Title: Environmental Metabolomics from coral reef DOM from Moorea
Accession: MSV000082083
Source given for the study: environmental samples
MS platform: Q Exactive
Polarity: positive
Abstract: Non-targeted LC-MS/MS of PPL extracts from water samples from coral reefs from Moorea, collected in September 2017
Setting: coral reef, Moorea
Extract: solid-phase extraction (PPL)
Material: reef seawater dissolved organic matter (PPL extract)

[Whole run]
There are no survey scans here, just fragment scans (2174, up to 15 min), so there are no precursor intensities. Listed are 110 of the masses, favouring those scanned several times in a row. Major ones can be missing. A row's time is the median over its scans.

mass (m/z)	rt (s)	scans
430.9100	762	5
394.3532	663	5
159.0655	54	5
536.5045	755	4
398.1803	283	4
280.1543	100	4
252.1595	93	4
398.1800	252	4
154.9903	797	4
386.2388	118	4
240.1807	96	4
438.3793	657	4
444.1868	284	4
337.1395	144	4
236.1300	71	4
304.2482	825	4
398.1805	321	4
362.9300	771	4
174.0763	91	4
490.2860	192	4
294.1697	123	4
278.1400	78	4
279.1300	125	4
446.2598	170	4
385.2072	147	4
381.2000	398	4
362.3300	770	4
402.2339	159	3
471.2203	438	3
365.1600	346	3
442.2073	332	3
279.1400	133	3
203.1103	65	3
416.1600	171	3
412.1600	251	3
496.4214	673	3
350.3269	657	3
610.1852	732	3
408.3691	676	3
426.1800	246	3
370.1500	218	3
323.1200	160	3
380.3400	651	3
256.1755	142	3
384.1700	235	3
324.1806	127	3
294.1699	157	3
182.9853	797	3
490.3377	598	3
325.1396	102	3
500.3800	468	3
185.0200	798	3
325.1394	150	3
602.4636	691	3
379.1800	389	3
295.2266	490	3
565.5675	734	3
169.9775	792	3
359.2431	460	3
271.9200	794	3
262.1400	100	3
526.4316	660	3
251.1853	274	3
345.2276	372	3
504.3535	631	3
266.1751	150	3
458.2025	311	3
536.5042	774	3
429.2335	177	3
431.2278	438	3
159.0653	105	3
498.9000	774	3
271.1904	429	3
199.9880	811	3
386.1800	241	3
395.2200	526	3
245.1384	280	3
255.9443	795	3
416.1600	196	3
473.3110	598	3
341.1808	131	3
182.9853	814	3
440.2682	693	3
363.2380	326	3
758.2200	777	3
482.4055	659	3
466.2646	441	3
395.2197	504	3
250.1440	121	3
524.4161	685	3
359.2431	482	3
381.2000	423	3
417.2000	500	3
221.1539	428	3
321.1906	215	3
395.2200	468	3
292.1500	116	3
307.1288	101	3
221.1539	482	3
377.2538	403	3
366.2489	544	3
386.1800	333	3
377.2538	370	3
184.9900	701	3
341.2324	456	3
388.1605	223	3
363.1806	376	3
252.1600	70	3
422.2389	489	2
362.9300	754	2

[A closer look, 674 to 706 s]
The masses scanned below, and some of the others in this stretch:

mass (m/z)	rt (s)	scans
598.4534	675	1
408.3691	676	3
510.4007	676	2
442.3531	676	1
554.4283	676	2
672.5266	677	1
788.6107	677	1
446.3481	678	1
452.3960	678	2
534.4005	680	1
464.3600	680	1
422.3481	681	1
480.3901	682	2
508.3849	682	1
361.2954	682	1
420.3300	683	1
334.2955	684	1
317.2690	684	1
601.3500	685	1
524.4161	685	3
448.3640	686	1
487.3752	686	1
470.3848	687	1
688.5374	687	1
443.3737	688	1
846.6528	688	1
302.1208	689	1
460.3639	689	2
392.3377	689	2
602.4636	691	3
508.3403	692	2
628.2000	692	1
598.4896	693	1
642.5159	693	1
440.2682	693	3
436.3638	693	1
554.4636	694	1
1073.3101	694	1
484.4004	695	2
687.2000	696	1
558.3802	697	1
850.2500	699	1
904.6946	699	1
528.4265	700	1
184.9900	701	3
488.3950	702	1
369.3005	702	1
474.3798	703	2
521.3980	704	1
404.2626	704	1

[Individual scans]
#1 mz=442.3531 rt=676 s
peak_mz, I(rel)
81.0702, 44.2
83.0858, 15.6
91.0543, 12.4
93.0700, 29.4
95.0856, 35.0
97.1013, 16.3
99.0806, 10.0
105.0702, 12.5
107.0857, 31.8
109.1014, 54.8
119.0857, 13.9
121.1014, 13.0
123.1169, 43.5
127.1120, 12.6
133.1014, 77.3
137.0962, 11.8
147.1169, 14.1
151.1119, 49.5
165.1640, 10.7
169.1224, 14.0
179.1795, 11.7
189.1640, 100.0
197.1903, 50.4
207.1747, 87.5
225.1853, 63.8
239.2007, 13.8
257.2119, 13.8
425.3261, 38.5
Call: C25H48NO5+; most likely C25H44O5 as [M+NH4]+. No structure assigned. (p = 0.99). Class: Fatty Acyls.
Fragment ions:
m/z 81.0702 C6H9+
m/z 83.0858 C6H11+
m/z 91.0543 C7H7+
m/z 93.0700 C7H9+
m/z 95.0856 C7H11+
m/z 97.1013 C7H13+
m/z 99.0806 C6H11O+
m/z 105.0702 C8H9+
m/z 107.0857 C8H11+
m/z 109.1014 C8H13+
m/z 119.0857 C9H11+
m/z 121.1014 C9H13+
m/z 123.1169 C9H15+
m/z 127.1120 C8H15O+
m/z 133.1014 C10H13+
m/z 137.0962 C9H13O+
m/z 147.1169 C11H15+
m/z 151.1119 C10H15O+
m/z 165.1640 C12H21+
m/z 169.1224 C10H17O2+
m/z 179.1795 C13H23+
m/z 189.1640 C14H21+
m/z 197.1903 C13H25O+
m/z 207.1747 C14H23O+
m/z 225.1853 C14H25O2+
m/z 239.2007 C15H27O2+
m/z 257.2119 C15H29O3+
m/z 425.3261 C25H45O5+ loss of NH3

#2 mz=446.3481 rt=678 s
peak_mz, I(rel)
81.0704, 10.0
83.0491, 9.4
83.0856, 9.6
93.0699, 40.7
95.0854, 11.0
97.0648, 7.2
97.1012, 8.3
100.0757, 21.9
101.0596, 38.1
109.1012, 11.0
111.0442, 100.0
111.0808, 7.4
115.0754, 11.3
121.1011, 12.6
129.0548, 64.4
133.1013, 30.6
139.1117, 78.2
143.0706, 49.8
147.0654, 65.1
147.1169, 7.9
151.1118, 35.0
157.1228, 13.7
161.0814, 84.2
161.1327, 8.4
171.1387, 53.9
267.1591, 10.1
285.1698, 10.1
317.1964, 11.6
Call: Composition C24H48NO6+; not identified further. (p = 1.00).
Fragment ions:
m/z 81.0704 C6H9+
m/z 83.0491 C5H7O+
m/z 83.0856 C6H11+
m/z 93.0699 C7H9+
m/z 95.0854 C7H11+
m/z 97.0648 C6H9O+
m/z 97.1012 C7H13+
m/z 101.0596 C5H9O2+
m/z 109.1012 C8H13+
m/z 111.0442 C6H7O2+
m/z 111.0808 C7H11O+
m/z 115.0754 C6H11O2+
m/z 121.1011 C9H13+
m/z 129.0548 C6H9O3+
m/z 133.1013 C10H13+
m/z 139.1117 C9H15O+
m/z 143.0706 C7H11O3+
m/z 147.0654 C6H11O4+
m/z 147.1169 C11H15+
m/z 151.1118 C10H15O+
m/z 157.1228 C9H17O2+
m/z 161.0814 C7H13O4+
m/z 161.1327 C12H17+
m/z 171.1387 C10H19O2+
m/z 317.1964 C16H29O6+

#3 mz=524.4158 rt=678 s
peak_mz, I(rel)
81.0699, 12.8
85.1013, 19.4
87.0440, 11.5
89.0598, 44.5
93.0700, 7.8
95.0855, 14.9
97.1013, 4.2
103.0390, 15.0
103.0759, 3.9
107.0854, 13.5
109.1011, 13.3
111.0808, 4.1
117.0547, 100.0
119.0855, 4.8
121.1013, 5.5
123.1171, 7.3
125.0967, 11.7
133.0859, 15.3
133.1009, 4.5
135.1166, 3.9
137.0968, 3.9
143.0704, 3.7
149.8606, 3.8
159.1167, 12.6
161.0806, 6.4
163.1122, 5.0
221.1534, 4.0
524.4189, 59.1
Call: C27H58NO8+; most likely C27H54O8 as [M+NH4]+. No structure assigned. (p = 0.91). Class: Carboxylic acids and derivatives.
Possible structures for C27H54O8 [M+NH4]+ (probability):
CCCCCCCCCCCCCCOCCOCCOCCOCCOCCOCC(=O)OC (in silico): 21%
none of these: 79%
Fragment ions:
m/z 81.0699 C6H9+
m/z 85.1013 C6H13+
m/z 87.0440 C4H7O2+
m/z 93.0700 C7H9+
m/z 95.0855 C7H11+
m/z 97.1013 C7H13+
m/z 103.0390 C4H7O3+
m/z 107.0854 C8H11+
m/z 109.1011 C8H13+
m/z 111.0808 C7H11O+
m/z 117.0547 C5H9O3+
m/z 119.0855 C9H11+
m/z 121.1013 C9H13+
m/z 123.1171 C9H15+
m/z 125.0967 C8H13O+
m/z 133.1009 C10H13+
m/z 159.1167 C12H15+
m/z 161.0806 C7H13O4+
m/z 163.1122 C11H15O+
m/z 221.1534 C14H21O2+
m/z 524.4189 precursor

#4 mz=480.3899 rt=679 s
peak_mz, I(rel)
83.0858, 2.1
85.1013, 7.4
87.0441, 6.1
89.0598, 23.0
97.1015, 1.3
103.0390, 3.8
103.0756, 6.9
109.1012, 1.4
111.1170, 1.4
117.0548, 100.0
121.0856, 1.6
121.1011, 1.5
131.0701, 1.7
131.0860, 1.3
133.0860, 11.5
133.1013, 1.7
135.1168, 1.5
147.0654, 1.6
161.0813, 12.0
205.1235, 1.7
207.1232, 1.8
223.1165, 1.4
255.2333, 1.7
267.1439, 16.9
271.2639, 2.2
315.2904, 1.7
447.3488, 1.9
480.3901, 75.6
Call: C25H54NO7+; most likely C25H50O7 as [M+NH4]+. No structure assigned. (p = 0.98). Class: Carboxylic acids and derivatives.
Possible structures for C25H50O7 [M+NH4]+ (probability):
CCCCCCCCCCCCCCOCCOCCOCCOCCOCC(=O)OC (in silico): 22%
none of these: 78%
Fragment ions:
m/z 85.1013 C6H13+
m/z 87.0441 C4H7O2+
m/z 103.0756 C5H11O2+
m/z 117.0548 C5H9O3+
m/z 161.0813 C7H13O4+
m/z 267.1439 C11H23O7+
m/z 480.3901 precursor

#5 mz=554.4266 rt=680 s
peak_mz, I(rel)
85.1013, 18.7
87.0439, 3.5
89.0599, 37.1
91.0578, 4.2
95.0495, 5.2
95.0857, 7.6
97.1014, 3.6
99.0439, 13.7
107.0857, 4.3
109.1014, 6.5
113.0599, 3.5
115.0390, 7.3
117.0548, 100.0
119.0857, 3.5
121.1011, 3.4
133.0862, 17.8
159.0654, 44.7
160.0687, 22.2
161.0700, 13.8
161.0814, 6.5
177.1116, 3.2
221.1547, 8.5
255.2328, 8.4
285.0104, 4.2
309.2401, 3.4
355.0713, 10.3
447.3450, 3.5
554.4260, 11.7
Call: C28H60NO9+; most likely C28H56O9 as [M+NH4]+. No structure assigned. (p = 0.97). Class: Carboxylic acids and derivatives.
Possible structures for C28H56O9 [M+NH4]+ (probability):
CCCCCCCCCCCCCOCCOCCOCCOCCOCCOCCOCC(=O)OC: 29%
CCCCCCCCCCCCCOCCOCCOCCOCCOCCOCCOCCC(=O)O: 19%
none of these: 52%
Fragment ions:
m/z 85.1013 C6H13+
m/z 89.0599 C4H9O2+
m/z 95.0495 C6H7O+
m/z 95.0857 C7H11+
m/z 99.0439 C5H7O2+
m/z 107.0857 C8H11+
m/z 109.1014 C8H13+
m/z 115.0390 C5H7O3+
m/z 117.0548 C5H9O3+
m/z 133.0862 C6H13O3+
m/z 159.0654 C7H11O4+
m/z 161.0814 C7H13O4+
m/z 221.1547 C14H21O2+
m/z 255.2328 C16H31O2+
m/z 554.4260 precursor

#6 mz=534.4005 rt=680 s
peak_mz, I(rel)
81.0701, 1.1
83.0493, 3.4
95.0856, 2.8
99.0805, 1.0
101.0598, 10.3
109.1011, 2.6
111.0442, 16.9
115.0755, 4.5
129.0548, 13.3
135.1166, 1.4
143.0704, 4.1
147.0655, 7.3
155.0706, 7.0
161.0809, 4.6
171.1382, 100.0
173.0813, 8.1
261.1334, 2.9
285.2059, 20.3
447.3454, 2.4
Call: Composition C28H56NO8+; not identified further. (p = 0.94).
Fragment ions:
m/z 101.0598 C5H9O2+
m/z 111.0442 C6H7O2+
m/z 115.0755 C6H11O2+
m/z 129.0548 C6H9O3+
m/z 143.0704 C7H11O3+
m/z 147.0655 C6H11O4+
m/z 155.0706 C8H11O3+
m/z 161.0809 C7H13O4+
m/z 171.1382 C10H19O2+
m/z 173.0813 C8H13O4+
m/z 285.2059 C16H29O4+

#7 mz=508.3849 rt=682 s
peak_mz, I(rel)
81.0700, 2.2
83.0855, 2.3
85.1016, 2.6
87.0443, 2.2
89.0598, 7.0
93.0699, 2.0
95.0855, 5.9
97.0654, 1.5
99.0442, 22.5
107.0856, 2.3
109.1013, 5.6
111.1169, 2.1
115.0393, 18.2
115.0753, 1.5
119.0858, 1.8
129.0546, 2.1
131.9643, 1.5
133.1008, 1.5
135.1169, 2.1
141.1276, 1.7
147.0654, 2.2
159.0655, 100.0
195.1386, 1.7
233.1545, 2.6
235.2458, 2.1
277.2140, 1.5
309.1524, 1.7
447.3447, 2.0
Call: C26H54NO8+; most likely C26H50O8 as [M+NH4]+. No structure assigned. (p = 0.96). Class: Carboxylic acids and derivatives.
Possible structures for C26H50O8 [M+NH4]+ (probability):
CCCCCCCCCCCCCOCCOCCOCCOCCOC(=O)CCC(=O)OC (in silico): 19%
none of these: 81%
Fragment ions:
m/z 89.0598 C4H9O2+
m/z 95.0855 C7H11+
m/z 99.0442 C5H7O2+
m/z 109.1013 C8H13+
m/z 115.0393 C5H7O3+
m/z 159.0655 C7H11O4+

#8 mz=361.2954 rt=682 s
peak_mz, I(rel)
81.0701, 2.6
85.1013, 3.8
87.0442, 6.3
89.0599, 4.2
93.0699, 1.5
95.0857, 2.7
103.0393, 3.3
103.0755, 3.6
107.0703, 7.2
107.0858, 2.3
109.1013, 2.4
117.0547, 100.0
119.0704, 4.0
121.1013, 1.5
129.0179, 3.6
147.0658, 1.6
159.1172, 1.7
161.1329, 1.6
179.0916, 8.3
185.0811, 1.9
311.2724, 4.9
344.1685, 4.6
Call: C20H41O5+; most likely C20H40O5 as [M+H]+. No structure assigned. (p = 0.97).
Fragment ions:
m/z 87.0442 C4H7O2+
m/z 107.0703 C4H11O3+
m/z 117.0547 C5H9O3+
m/z 179.0916 C7H15O5+

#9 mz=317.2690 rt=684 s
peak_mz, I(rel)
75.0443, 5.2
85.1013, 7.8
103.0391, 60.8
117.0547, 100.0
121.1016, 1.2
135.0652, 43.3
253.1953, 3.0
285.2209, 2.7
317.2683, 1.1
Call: C18H37O4+; most likely C18H36O4 as [M+H]+. No structure assigned. (p = 0.99).
Fragment ions:
m/z 75.0443 C3H7O2+
m/z 85.1013 C6H13+
m/z 103.0391 C4H7O3+
m/z 117.0547 C5H9O3+
m/z 135.0652 C5H11O4+
m/z 317.2683 precursor

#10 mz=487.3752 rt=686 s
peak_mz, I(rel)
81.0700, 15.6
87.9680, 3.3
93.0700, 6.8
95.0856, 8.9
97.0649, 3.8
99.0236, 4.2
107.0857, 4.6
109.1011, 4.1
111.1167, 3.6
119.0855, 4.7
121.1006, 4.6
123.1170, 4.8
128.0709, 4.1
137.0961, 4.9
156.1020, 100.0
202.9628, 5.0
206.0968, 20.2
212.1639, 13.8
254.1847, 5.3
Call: Ranked ion formulas (unconfirmed): C26H51N2O6+ 0.19. By mass alone: 156.1020 C8H14NO2+, 95.0856 C7H11+, 93.0700 C7H9+, 81.0700 C6H9+.

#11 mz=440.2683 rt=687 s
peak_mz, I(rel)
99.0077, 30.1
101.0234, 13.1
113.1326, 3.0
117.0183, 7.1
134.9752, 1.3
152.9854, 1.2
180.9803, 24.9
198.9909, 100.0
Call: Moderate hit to Docusate, CCCCC(CC)COC(=O)CC(C(=O)OCC(CC)CCCC)S(=O)(=O)O; C20H38O7S as [M+NH4]+. The formula is firmer than the structure.
Fragment ions:
m/z 99.0077 C4H3O3+
m/z 101.0234 C4H5O3+
m/z 117.0183 C4H5O4+
m/z 152.9854 C3H5O5S+
m/z 180.9803 C4H5O6S+
m/z 198.9909 C4H7O7S+

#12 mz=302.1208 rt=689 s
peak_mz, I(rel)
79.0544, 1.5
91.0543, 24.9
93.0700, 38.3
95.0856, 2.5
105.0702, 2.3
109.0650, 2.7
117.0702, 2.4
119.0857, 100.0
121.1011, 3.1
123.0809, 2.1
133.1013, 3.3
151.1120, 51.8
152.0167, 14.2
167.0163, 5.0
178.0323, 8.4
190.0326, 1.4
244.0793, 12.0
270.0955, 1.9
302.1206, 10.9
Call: Ranked ion formulas (unconfirmed): C17H20NO2S+ 0.72; C11H21NNaO7+ 0.28. Top candidate: [M+H]+ of C17H19NO2S. Under C17H20NO2S+: assigned product ions: 244.0793 C14H14NOS+, 178.0323 C9H8NOS+, 167.0163 C8H7O2S+, 152.0167 C7H6NOS+, 151.1120 C10H15O+, 119.0857 C9H11+, 93.0700 C7H9+, 91.0543 C7H7+.

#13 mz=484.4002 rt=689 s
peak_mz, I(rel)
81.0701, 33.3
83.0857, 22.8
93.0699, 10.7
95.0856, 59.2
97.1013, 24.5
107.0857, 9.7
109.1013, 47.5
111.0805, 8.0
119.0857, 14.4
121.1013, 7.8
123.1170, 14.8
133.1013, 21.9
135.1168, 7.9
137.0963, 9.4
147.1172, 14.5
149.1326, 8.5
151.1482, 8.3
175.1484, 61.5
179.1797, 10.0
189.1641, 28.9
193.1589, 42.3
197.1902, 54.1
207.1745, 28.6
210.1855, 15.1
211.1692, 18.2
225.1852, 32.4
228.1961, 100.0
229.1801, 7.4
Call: Tentative composition C28H54NO5+. (p = 0.88).
Fragment ions:
m/z 81.0701 C6H9+
m/z 83.0857 C6H11+
m/z 93.0699 C7H9+
m/z 95.0856 C7H11+
m/z 97.1013 C7H13+
m/z 107.0857 C8H11+
m/z 109.1013 C8H13+
m/z 111.0805 C7H11O+
m/z 119.0857 C9H11+
m/z 121.1013 C9H13+
m/z 123.1170 C9H15+
m/z 133.1013 C10H13+
m/z 135.1168 C10H15+
m/z 137.0963 C9H13O+
m/z 147.1172 C11H15+
m/z 149.1326 C11H17+
m/z 151.1482 C11H19+
m/z 175.1484 C13H19+
m/z 179.1797 C13H23+
m/z 189.1641 C14H21+
m/z 193.1589 C13H21O+
m/z 197.1902 C13H25O+
m/z 207.1745 C14H23O+
m/z 210.1855 C13H24NO+
m/z 211.1692 C13H23O2+
m/z 225.1852 C14H25O2+
m/z 228.1961 C13H26NO2+
m/z 229.1801 C13H25O3+

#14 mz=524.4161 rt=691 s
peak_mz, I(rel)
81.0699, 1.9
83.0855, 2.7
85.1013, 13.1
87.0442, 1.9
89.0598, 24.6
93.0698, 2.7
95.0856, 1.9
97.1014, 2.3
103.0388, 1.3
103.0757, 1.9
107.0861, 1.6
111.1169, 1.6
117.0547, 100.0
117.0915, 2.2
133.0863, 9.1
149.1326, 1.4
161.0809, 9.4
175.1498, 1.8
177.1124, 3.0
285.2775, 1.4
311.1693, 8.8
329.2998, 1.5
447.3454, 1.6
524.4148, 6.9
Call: C27H58NO8+; most likely C27H54O8 as [M+NH4]+. No structure assigned. (p = 0.98). Class: Carboxylic acids and derivatives.
Possible structures for C27H54O8 [M+NH4]+ (probability):
CCCCCCCCCCCCCCOCCOCCOCCOCCOCCOCC(=O)OC (in silico): 21%
none of these: 79%
Fragment ions:
m/z 85.1013 C6H13+
m/z 117.0547 C5H9O3+
m/z 161.0809 C7H13O4+
m/z 311.1693 C13H27O8+
m/z 524.4148 precursor

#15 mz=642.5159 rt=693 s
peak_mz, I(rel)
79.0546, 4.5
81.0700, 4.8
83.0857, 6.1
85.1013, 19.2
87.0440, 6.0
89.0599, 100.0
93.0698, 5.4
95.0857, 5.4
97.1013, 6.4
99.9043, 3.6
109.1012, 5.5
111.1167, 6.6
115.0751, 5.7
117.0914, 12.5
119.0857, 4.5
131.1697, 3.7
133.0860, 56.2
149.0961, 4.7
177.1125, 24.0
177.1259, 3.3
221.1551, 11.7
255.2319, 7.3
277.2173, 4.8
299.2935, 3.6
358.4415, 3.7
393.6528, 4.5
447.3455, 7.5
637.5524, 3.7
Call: C33H72NO10+; most likely C33H68O10 as [M+NH4]+. No structure assigned. (p = 0.96).
Possible structures for C33H68O10 [M+NH4]+ (probability):
CCCCCCCCCCCCCCCOCCOCCOCCOCCOCCOCCOCCOCCOCCO: 48%
none of these: 52%
Fragment ions:
m/z 79.0546 C6H7+
m/z 81.0700 C6H9+
m/z 83.0857 C6H11+
m/z 85.1013 C6H13+
m/z 87.0440 C4H7O2+
m/z 89.0599 C4H9O2+
m/z 93.0698 C7H9+
m/z 95.0857 C7H11+
m/z 97.1013 C7H13+
m/z 109.1012 C8H13+
m/z 111.1167 C8H15+
m/z 115.0751 C6H11O2+
m/z 117.0914 C6H13O2+
m/z 119.0857 C9H11+
m/z 133.0860 C6H13O3+
m/z 149.0961 C10H13O+
m/z 177.1125 C8H17O4+
m/z 255.2319 C16H31O2+
m/z 277.2173 C18H29O2+

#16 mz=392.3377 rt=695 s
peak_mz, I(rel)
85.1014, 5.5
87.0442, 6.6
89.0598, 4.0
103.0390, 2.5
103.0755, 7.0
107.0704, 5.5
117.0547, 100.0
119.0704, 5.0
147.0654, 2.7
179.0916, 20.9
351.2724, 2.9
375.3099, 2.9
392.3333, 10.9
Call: C21H46NO5+; most likely C21H42O5 as [M+NH4]+. No structure assigned. (p = 0.87).
Possible structures for C21H42O5 [M+NH4]+ (probability):
CCCCCCCCCCCCCCOCCOCCOCC(=O)OC (in silico): 17%
none of these: 83%
Fragment ions:
m/z 85.1014 C6H13+
m/z 87.0442 C4H7O2+
m/z 103.0755 C5H11O2+
m/z 107.0704 C4H11O3+
m/z 117.0547 C5H9O3+
m/z 119.0704 C5H11O3+
m/z 179.0916 C7H15O5+
m/z 392.3333 precursor

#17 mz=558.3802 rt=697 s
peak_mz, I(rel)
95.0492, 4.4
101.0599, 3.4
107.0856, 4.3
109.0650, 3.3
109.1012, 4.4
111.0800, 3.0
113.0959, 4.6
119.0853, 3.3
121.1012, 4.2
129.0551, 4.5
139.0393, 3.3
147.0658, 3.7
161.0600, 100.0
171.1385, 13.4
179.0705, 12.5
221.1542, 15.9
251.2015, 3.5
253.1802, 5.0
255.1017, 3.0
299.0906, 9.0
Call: Tentative composition C33H52NO6+. (p = 0.53).
Fragment ions:
m/z 95.0492 C6H7O+
m/z 107.0856 C8H11+
m/z 109.1012 C8H13+
m/z 113.0959 C7H13O+
m/z 121.1012 C9H13+
m/z 129.0551 C6H9O3+
m/z 161.0600 C10H9O2+
m/z 171.1385 C10H19O2+
m/z 179.0705 C10H11O3+
m/z 221.1542 C14H21O2+
m/z 253.1802 C15H25O3+

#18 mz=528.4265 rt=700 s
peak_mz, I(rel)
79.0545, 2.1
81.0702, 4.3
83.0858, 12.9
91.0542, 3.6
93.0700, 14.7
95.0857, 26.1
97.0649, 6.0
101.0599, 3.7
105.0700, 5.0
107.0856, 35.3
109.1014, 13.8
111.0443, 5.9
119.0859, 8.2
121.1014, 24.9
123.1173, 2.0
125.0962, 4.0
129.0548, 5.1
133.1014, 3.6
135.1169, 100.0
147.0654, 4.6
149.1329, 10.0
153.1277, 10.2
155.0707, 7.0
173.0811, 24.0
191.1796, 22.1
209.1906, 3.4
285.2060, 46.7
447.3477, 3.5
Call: Composition C30H58NO6+; not identified further. (p = 0.97).
Fragment ions:
m/z 81.0702 C6H9+
m/z 83.0858 C6H11+
m/z 93.0700 C7H9+
m/z 95.0857 C7H11+
m/z 97.0649 C6H9O+
m/z 105.0700 C8H9+
m/z 107.0856 C8H11+
m/z 109.1014 C8H13+
m/z 111.0443 C6H7O2+
m/z 119.0859 C9H11+
m/z 121.1014 C9H13+
m/z 125.0962 C8H13O+
m/z 129.0548 C6H9O3+
m/z 135.1169 C10H15+
m/z 147.0654 C6H11O4+
m/z 149.1329 C11H17+
m/z 153.1277 C10H17O+
m/z 155.0707 C8H11O3+
m/z 173.0811 C8H13O4+
m/z 191.1796 C14H23+
m/z 285.2060 C16H29O4+

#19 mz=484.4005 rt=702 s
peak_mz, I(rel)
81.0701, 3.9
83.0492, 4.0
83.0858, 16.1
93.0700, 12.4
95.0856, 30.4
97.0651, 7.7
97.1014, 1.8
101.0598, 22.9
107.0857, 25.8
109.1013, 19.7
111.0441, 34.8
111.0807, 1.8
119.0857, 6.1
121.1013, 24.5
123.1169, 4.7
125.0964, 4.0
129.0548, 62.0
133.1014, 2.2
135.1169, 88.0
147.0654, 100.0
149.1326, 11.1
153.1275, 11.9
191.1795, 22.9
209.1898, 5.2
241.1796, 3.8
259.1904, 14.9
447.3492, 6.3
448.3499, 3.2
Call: Composition C28H54NO5+; not identified further. (p = 0.96).
Fragment ions:
m/z 83.0492 C5H7O+
m/z 83.0858 C6H11+
m/z 93.0700 C7H9+
m/z 95.0856 C7H11+
m/z 97.0651 C6H9O+
m/z 101.0598 C5H9O2+
m/z 107.0857 C8H11+
m/z 109.1013 C8H13+
m/z 111.0441 C6H7O2+
m/z 119.0857 C9H11+
m/z 121.1013 C9H13+
m/z 123.1169 C9H15+
m/z 129.0548 C6H9O3+
m/z 135.1169 C10H15+
m/z 147.0654 C6H11O4+
m/z 149.1326 C11H17+
m/z 153.1275 C10H17O+
m/z 191.1795 C14H23+
m/z 209.1898 C14H25O+
m/z 259.1904 C14H27O4+

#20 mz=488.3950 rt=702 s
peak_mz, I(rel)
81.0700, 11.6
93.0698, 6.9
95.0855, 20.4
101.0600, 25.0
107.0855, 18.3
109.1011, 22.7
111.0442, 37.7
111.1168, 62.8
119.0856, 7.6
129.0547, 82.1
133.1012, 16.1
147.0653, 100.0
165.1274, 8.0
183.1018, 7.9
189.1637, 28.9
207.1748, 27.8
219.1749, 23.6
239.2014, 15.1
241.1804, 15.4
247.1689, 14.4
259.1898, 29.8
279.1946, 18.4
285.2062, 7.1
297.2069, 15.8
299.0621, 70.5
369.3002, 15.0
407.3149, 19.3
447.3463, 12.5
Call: C27H54NO6+; most likely C27H50O6 as [M+NH4]+. No structure assigned. (p = 0.95). Class: Fatty Acyls.
Fragment ions:
m/z 81.0700 C6H9+
m/z 93.0698 C7H9+
m/z 95.0855 C7H11+
m/z 101.0600 C5H9O2+
m/z 107.0855 C8H11+
m/z 109.1011 C8H13+
m/z 111.0442 C6H7O2+
m/z 111.1168 C8H15+
m/z 119.0856 C9H11+
m/z 129.0547 C6H9O3+
m/z 133.1012 C10H13+
m/z 147.0653 C6H11O4+
m/z 165.1274 C11H17O+
m/z 183.1018 C10H15O3+
m/z 189.1637 C14H21+
m/z 207.1748 C14H23O+
m/z 219.1749 C15H23O+
m/z 239.2014 C15H27O2+
m/z 241.1804 C14H25O3+
m/z 247.1689 C16H23O2+
m/z 259.1898 C14H27O4+
m/z 285.2062 C16H29O4+
m/z 369.3002 C22H41O4+
m/z 407.3149 C25H43O4+

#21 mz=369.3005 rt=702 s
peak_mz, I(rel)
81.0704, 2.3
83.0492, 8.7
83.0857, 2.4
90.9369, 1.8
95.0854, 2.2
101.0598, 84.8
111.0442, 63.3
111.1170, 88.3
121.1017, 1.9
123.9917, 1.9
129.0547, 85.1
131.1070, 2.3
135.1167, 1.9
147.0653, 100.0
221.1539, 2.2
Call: Composition C22H41O4+; not identified further. (p = 0.98). Class: Fatty Acyls.
Fragment ions:
m/z 83.0492 C5H7O+
m/z 101.0598 C5H9O2+
m/z 111.0442 C6H7O2+
m/z 111.1170 C8H15+
m/z 129.0547 C6H9O3+
m/z 147.0653 C6H11O4+

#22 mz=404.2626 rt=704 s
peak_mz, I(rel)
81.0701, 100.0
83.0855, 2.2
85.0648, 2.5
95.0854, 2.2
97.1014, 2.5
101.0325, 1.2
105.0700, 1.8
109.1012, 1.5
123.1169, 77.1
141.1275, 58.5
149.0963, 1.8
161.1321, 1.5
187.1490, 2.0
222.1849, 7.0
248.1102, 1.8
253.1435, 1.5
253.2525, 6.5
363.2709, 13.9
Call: Ranked ion formulas (unconfirmed): C24H38NO2S+ 0.10; C18H39NNaO7+ 0.09. By mass alone: 141.1275 C9H17O+, 123.1169 C9H15+, 81.0701 C6H9+.

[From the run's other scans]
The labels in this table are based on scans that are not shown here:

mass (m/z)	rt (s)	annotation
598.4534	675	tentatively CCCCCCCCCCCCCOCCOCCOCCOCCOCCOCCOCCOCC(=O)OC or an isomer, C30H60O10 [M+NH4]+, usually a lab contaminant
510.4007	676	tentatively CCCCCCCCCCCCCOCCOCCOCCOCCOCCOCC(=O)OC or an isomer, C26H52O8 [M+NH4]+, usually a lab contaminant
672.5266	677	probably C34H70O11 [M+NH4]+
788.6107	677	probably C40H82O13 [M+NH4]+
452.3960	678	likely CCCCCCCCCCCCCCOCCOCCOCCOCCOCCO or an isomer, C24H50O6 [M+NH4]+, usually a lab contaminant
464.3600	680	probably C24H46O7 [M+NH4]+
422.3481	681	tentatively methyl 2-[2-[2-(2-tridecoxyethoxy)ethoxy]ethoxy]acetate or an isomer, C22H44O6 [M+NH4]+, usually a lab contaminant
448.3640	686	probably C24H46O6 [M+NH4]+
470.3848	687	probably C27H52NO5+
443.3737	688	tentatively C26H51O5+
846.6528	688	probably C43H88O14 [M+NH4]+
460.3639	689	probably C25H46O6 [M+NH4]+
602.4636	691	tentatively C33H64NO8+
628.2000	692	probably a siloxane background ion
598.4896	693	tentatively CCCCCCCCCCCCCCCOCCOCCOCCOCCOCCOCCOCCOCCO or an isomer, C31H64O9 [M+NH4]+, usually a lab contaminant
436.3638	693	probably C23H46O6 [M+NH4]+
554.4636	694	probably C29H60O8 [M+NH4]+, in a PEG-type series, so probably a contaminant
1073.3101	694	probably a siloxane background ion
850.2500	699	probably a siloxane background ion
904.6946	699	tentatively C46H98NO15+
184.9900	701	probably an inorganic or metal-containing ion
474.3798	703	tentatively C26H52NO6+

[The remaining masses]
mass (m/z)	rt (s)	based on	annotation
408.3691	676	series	probably an ethoxylated polymer, in a series with steps of C2H4O
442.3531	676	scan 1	probably C25H44O5 [M+NH4]+
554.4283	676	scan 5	probably C28H56O9 [M+NH4]+, in a PEG-type series, so probably a contaminant
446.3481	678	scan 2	C24H48NO6+
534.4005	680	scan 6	C28H56NO8+
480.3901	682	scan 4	probably C25H50O7 [M+NH4]+
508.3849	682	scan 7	probably C26H50O8 [M+NH4]+
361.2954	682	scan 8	probably C20H40O5 [M+H]+
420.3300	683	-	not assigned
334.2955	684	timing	probably [M+NH4]+ of the molecule that gives 317.2690 (C18H36O4)
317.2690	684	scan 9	probably C18H36O4 [M+H]+
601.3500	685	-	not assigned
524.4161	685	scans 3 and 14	probably C27H54O8 [M+NH4]+
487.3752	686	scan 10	not assigned
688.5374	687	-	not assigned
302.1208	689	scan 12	not assigned
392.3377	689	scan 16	probably C21H42O5 [M+NH4]+
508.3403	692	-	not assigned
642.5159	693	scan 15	probably C33H68O10 [M+NH4]+, in a PEG-type series, so probably a contaminant
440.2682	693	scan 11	tentatively Docusate or an isomer, C20H38O7S [M+NH4]+, usually a lab contaminant
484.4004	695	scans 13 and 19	tentatively C28H54NO5+
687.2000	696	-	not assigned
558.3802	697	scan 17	tentatively C33H52NO6+
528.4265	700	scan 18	C30H58NO6+
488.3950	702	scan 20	probably C27H50O6 [M+NH4]+
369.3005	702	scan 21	C22H41O4+
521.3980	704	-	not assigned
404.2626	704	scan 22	not assigned

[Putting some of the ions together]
- At 684 s, 2 masses probably come from one molecule, C18H36O4: 317.2690 [M+H]+ and 334.2955 [M+NH4]+.